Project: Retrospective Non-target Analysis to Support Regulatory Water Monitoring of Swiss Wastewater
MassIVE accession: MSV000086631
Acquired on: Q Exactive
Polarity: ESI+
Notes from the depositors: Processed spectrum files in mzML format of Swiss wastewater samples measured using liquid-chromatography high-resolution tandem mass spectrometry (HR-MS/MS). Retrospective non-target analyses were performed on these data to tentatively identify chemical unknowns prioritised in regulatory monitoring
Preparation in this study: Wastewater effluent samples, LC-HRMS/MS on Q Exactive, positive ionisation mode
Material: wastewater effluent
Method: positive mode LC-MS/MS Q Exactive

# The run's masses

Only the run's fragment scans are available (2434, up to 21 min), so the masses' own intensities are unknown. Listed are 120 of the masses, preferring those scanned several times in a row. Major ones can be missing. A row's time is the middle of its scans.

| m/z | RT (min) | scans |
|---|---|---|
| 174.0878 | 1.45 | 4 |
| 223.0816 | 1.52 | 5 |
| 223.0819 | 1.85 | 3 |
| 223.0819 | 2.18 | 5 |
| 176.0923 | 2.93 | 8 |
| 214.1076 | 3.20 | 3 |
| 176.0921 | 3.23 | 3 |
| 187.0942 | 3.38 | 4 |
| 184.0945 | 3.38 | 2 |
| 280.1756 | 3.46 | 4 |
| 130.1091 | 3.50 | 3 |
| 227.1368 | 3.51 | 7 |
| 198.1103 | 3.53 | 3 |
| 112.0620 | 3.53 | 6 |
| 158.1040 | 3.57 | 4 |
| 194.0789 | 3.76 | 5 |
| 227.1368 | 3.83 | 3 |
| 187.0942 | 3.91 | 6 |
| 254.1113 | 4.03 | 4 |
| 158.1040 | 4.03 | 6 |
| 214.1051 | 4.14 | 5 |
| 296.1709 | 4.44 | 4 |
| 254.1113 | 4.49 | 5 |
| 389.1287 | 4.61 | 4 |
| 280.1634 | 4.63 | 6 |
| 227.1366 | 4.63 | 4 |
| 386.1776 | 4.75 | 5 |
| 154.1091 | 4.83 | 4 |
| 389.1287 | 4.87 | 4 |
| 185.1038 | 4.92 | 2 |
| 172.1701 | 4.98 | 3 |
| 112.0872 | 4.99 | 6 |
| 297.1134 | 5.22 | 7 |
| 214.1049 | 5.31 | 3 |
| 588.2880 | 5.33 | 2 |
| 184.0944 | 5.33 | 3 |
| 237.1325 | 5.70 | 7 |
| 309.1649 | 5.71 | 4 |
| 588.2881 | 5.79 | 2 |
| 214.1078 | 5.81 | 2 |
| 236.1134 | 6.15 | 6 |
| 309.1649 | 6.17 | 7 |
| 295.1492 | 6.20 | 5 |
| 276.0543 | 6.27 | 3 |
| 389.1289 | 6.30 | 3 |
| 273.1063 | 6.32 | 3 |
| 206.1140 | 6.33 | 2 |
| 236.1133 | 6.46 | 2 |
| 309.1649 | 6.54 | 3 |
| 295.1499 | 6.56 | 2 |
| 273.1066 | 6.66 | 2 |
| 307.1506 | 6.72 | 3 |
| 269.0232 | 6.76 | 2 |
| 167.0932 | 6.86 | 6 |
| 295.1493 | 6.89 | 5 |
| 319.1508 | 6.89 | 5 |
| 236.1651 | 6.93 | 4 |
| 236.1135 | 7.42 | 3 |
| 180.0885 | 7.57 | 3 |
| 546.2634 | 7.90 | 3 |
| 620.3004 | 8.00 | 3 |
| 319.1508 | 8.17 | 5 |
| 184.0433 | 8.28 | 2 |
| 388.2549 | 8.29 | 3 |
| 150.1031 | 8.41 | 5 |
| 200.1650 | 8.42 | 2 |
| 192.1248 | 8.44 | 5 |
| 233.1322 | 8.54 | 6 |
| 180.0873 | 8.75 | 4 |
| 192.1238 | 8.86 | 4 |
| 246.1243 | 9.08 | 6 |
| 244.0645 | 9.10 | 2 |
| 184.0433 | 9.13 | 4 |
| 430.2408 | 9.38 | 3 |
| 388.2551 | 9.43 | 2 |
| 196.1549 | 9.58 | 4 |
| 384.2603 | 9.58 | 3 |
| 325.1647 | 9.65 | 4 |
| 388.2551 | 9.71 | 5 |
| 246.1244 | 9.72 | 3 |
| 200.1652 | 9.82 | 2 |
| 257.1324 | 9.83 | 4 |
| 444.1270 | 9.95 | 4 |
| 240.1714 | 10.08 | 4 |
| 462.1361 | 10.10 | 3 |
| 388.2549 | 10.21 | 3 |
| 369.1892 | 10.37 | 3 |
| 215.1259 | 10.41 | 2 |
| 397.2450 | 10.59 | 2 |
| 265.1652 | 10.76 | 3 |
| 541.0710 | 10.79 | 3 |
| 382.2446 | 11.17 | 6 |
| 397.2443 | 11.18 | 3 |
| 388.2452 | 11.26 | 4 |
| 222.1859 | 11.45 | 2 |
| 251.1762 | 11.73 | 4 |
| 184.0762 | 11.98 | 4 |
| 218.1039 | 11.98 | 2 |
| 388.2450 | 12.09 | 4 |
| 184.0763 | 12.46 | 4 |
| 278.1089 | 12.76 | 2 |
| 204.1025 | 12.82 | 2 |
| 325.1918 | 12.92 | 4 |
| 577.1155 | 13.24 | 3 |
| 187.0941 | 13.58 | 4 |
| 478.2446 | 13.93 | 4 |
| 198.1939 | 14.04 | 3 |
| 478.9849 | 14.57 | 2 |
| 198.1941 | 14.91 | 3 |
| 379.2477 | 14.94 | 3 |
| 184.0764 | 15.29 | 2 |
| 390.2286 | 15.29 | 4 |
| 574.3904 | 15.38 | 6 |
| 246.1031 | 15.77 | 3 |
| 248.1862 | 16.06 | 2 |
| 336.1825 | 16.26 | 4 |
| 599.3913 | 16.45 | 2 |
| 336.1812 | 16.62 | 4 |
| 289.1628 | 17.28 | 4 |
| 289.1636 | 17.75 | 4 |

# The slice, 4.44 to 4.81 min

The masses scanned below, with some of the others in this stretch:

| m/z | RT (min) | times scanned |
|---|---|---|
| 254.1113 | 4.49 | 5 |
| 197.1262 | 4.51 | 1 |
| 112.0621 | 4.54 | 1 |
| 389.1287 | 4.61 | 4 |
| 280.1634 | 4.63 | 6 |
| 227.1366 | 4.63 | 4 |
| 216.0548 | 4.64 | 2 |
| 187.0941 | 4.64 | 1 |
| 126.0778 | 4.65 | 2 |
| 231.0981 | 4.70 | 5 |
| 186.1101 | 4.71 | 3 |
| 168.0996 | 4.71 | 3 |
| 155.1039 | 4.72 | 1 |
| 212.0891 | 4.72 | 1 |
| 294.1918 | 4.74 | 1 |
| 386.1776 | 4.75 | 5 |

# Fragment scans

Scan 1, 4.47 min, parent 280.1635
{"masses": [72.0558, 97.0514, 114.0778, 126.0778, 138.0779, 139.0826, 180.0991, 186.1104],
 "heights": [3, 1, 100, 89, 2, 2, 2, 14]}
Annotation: Ion formula probably C16H23O4+. The selected precursor is its M+1 isotope peak.

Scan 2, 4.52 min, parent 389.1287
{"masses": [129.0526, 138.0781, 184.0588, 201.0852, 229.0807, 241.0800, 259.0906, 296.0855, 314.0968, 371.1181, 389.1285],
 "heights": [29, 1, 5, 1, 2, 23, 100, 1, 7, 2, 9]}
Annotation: [M+Na]+ of C12H22N4O9; best candidate, uncertain: CCOC(=O)NNC(=O)OCCOCCOC(=O)NNC(=O)OCC. Estimated probability 0.57.
Annotated peaks:
- 389.1285 precursor
- 314.0968 C10H17N3NaO7+ loss of C2H5NO2
- 259.0906 C8H16N2NaO6+
- 241.0800 C8H14N2NaO5+
- 184.0588 C6H11NNaO4+
- 129.0526 C4H10NaO3+
Structure candidates for C12H22N4O9 [M+Na]+, most likely first:
- CCOC(=O)NNC(=O)OCCOCCOC(=O)NNC(=O)OCC 0.57
- something else 0.43

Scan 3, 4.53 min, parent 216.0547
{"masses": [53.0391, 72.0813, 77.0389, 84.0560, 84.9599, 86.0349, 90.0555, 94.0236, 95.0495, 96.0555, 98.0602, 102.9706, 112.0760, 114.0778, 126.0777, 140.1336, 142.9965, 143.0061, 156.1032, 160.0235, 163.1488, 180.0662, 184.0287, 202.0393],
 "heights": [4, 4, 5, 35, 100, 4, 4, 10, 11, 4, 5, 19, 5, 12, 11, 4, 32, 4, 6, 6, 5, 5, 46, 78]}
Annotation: Neutral losses: CH4O to 184.0287. Low-mass fragments fit 98.0602 C5H8NO+, 95.0495 C6H7O+, 84.0560 C3H6N3+, 77.0389 C6H5+.

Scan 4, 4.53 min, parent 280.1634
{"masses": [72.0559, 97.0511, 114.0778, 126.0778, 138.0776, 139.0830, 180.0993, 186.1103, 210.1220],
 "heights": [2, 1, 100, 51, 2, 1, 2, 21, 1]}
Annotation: Ion formula probably C16H23O4+. The selected precursor is its M+1 isotope peak.

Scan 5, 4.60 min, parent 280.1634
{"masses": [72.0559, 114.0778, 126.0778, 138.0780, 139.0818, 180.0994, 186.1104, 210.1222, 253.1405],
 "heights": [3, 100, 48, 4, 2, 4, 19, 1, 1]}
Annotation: Ion formula probably C16H23O4+. The selected precursor is its M+1 isotope peak.

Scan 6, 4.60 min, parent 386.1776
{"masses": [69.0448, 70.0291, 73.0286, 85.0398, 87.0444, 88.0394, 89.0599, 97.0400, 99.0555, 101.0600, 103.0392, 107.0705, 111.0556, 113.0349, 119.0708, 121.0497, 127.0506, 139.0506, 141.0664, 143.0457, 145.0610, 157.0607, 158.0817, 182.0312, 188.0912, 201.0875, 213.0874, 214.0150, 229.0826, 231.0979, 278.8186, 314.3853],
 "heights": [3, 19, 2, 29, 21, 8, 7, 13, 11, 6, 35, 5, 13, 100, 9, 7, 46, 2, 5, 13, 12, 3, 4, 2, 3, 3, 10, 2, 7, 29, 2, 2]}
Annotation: Ion formula probably C13H28N3O10+. Estimated probability 0.55.
Annotated peaks:
- 158.0817 C7H12NO3+
- 145.0610 C5H9N2O3+
- 143.0457 C5H7N2O3+
- 141.0664 C6H9N2O2+
- 127.0506 C5H7N2O2+
- 121.0497 C4H9O4+
- 119.0708 C5H11O3+
- 113.0349 C4H5N2O2+
- 111.0556 C5H7N2O+
- 107.0705 C4H11O3+
- 103.0392 C4H7O3+
- 101.0600 C5H9O2+
- 99.0555 C4H7N2O+
- 97.0400 C4H5N2O+
- 89.0599 C4H9O2+
- 88.0394 C3H6NO2+
- 87.0444 C4H7O2+
- 85.0398 C3H5N2O+
- 70.0291 C3H4NO+

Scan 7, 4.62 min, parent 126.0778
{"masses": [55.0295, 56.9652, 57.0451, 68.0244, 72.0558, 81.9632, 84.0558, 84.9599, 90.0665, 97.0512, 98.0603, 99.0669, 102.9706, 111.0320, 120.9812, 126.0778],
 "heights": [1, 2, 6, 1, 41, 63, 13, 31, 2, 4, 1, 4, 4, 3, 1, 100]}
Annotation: Ion formula probably C4H8N5+.

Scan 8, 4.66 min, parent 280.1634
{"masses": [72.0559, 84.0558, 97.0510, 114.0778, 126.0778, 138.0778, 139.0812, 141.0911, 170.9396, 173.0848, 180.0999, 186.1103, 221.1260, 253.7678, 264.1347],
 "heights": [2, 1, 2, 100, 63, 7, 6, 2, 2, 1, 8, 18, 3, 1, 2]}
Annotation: Ion formula probably C16H23O4+. The selected precursor is its M+1 isotope peak.

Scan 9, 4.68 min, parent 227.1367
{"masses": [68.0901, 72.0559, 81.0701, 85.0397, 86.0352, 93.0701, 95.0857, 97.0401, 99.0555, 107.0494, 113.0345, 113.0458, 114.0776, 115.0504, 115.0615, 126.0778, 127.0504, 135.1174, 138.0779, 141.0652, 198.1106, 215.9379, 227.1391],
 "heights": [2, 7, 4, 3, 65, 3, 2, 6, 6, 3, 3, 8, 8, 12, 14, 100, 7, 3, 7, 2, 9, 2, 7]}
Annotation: Low-mass fragments fit 138.0779 C5H8N5+.

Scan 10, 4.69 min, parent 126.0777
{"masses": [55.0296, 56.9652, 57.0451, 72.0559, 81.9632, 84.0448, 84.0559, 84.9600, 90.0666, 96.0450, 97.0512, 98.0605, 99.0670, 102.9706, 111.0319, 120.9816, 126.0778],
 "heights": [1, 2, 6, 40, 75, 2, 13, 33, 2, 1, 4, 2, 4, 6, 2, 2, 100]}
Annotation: Ion formula probably C4H8N5+.

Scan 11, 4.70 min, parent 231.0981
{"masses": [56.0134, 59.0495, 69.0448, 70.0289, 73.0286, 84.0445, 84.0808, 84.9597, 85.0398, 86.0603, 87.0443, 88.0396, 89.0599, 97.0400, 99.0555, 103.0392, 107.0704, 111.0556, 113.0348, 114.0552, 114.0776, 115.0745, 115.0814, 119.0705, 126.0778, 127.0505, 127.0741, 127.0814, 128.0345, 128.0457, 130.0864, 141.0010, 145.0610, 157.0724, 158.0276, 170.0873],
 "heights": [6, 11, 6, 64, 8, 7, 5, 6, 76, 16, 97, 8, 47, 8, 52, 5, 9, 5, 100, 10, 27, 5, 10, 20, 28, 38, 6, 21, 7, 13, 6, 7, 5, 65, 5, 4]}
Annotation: Composition C9H15N2O5+; not identified further. Estimated probability 0.97.
Annotated peaks:
- 145.0610 C5H9N2O3+ loss of C4H6O2
- 130.0864 C6H12NO2+
- 128.0345 C5H6NO3+
- 127.0505 C5H7N2O2+
- 119.0705 C5H11O3+
- 114.0552 C5H8NO2+
- 113.0348 C4H5N2O2+
- 111.0556 C5H7N2O+
- 107.0704 C4H11O3+
- 103.0392 C4H7O3+
- 99.0555 C4H7N2O+
- 97.0400 C4H5N2O+
- 89.0599 C4H9O2+
- 88.0396 C3H6NO2+
- 87.0443 C4H7O2+
- 86.0603 C4H8NO+
- 85.0398 C3H5N2O+
- 84.0808 C5H10N+
- 84.0445 C4H6NO+
- 73.0286 C3H5O2+
- 70.0289 C3H4NO+
- 69.0448 C3H5N2+
- 59.0495 C3H7O+
- 56.0134 C2H2NO+

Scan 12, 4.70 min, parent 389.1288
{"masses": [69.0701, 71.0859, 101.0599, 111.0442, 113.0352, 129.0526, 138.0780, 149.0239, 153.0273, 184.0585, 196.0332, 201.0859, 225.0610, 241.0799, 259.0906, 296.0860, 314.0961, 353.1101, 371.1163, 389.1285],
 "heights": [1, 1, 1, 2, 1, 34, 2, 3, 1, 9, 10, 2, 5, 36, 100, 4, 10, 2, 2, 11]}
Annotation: [M+Na]+ of C12H22N4O9; best candidate, uncertain: CCOC(=O)NNC(=O)OCCOCCOC(=O)NNC(=O)OCC. Estimated probability 0.57.
Annotated peaks:
- 389.1285 precursor
- 314.0961 C10H17N3NaO7+ loss of C2H5NO2
- 259.0906 C8H16N2NaO6+
- 241.0799 C8H14N2NaO5+
- 196.0332 C5H7N3NaO4+
- 184.0585 C6H11NNaO4+
- 129.0526 C4H10NaO3+
Structure candidates for C12H22N4O9 [M+Na]+, most likely first:
- CCOC(=O)NNC(=O)OCCOCCOC(=O)NNC(=O)OCC 0.57
- something else 0.43

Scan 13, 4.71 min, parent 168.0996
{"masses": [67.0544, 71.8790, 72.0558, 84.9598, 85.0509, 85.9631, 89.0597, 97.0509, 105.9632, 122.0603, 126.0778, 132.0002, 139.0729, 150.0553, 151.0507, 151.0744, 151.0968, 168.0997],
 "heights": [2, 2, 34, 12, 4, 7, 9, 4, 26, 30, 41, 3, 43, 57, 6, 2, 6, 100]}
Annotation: Ion formula probably C5H10N7+. The call may need more than this one scan.

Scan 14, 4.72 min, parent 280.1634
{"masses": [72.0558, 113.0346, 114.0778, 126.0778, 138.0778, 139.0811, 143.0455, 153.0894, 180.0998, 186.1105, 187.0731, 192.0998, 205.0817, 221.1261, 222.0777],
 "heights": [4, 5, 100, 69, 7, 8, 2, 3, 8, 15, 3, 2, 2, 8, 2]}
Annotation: Ion formula probably C16H23O4+. The selected precursor is its M+1 isotope peak.

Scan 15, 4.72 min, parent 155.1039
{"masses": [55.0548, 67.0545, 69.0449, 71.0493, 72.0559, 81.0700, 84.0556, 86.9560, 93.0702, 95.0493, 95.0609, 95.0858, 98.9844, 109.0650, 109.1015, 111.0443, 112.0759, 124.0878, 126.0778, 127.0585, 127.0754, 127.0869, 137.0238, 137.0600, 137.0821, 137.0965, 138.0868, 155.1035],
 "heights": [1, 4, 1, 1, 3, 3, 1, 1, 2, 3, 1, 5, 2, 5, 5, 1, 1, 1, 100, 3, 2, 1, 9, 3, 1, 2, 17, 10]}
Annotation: Ion formula probably C5H11N6+. This ion alone may not settle the call. Estimated probability 0.70.

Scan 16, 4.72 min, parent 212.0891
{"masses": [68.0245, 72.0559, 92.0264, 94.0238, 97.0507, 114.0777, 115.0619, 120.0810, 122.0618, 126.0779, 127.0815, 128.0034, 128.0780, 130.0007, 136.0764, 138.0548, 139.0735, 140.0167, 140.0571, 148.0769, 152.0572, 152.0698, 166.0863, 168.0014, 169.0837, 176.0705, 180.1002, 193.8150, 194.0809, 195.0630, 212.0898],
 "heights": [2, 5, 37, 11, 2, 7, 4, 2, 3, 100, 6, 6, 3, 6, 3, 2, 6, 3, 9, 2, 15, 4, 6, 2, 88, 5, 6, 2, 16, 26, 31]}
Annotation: Neutral losses: NH3 to 195.0630, HNCO to 169.0837.

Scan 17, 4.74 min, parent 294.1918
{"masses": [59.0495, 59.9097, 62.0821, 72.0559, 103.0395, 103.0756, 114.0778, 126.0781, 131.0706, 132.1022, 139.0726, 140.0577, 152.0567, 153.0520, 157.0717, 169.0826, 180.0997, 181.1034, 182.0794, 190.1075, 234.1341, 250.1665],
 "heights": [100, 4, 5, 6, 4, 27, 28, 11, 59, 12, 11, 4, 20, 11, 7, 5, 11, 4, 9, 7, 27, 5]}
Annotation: Candidate ion formulas, none certain: C13H28NO6+, score 0.65. If C13H28NO6+: fragment formulas: 250.1665 C11H24NO5+, 234.1341 C10H20NO5+, 190.1075 C8H16NO4+, 152.0567 C4H10NO5+, 131.0706 C6H11O3+, 103.0756 C5H11O2+, 103.0395 C4H7O3+, 59.0495 C3H7O+.

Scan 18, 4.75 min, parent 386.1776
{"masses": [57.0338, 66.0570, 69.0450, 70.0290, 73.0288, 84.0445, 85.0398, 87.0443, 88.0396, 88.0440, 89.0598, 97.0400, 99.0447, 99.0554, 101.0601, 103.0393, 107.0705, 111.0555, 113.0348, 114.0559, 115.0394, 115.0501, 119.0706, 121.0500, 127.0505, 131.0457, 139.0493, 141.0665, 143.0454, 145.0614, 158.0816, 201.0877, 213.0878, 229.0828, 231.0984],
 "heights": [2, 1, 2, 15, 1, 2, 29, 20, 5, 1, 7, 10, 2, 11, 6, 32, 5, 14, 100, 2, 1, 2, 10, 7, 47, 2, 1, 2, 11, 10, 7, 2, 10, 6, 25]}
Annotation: Ion formula probably C13H28N3O10+. Estimated probability 0.55.
Annotated peaks:
- 158.0816 C7H12NO3+
- 145.0614 C5H9N2O3+
- 143.0454 C5H7N2O3+
- 127.0505 C5H7N2O2+
- 121.0500 C4H9O4+
- 119.0706 C5H11O3+
- 113.0348 C4H5N2O2+
- 111.0555 C5H7N2O+
- 107.0705 C4H11O3+
- 103.0393 C4H7O3+
- 101.0601 C5H9O2+
- 99.0554 C4H7N2O+
- 97.0400 C4H5N2O+
- 89.0598 C4H9O2+
- 88.0396 C3H6NO2+
- 87.0443 C4H7O2+
- 85.0398 C3H5N2O+
- 70.0290 C3H4NO+

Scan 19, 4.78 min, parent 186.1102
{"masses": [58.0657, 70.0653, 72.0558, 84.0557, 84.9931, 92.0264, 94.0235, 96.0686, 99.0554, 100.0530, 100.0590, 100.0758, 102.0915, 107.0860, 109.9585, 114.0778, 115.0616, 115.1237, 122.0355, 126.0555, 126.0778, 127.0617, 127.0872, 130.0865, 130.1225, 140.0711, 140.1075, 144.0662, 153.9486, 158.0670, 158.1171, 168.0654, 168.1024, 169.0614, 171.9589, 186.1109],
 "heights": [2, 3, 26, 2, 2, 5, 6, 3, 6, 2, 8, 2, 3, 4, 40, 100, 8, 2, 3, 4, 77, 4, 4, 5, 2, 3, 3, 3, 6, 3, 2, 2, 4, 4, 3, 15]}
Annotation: Unknown.

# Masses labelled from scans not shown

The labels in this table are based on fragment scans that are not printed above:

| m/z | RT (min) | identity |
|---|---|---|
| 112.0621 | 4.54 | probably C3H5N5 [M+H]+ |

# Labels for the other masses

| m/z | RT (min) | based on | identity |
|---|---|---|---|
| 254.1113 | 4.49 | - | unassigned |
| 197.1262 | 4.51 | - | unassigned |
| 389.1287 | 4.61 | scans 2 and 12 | tentatively CCOC(=O)NNC(=O)OCCOCCOC(=O)NNC(=O)OCC, C12H22N4O9 [M+Na]+ |
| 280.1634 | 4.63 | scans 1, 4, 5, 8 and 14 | perhaps an isotope peak of C16H23O4+ |
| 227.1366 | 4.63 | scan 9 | unassigned |
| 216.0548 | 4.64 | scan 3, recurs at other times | unassigned (perhaps background, or a peak's tail) |
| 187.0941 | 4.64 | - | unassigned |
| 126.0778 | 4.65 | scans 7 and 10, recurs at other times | tentatively C4H8N5+ (perhaps background, or a peak's tail) |
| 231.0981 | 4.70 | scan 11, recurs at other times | C9H15N2O5+ (perhaps background, or a peak's tail) |
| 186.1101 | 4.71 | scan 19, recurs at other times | unassigned (perhaps background, or a peak's tail) |
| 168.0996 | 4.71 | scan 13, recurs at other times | tentatively C5H10N7+ (perhaps background, or a peak's tail) |
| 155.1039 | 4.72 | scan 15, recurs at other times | tentatively C5H11N6+ (perhaps background, or a peak's tail) |
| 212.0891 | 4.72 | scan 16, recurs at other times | unassigned (perhaps background, or a peak's tail) |
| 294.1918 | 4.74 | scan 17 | unassigned |
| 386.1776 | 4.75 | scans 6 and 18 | tentatively C13H28N3O10+ |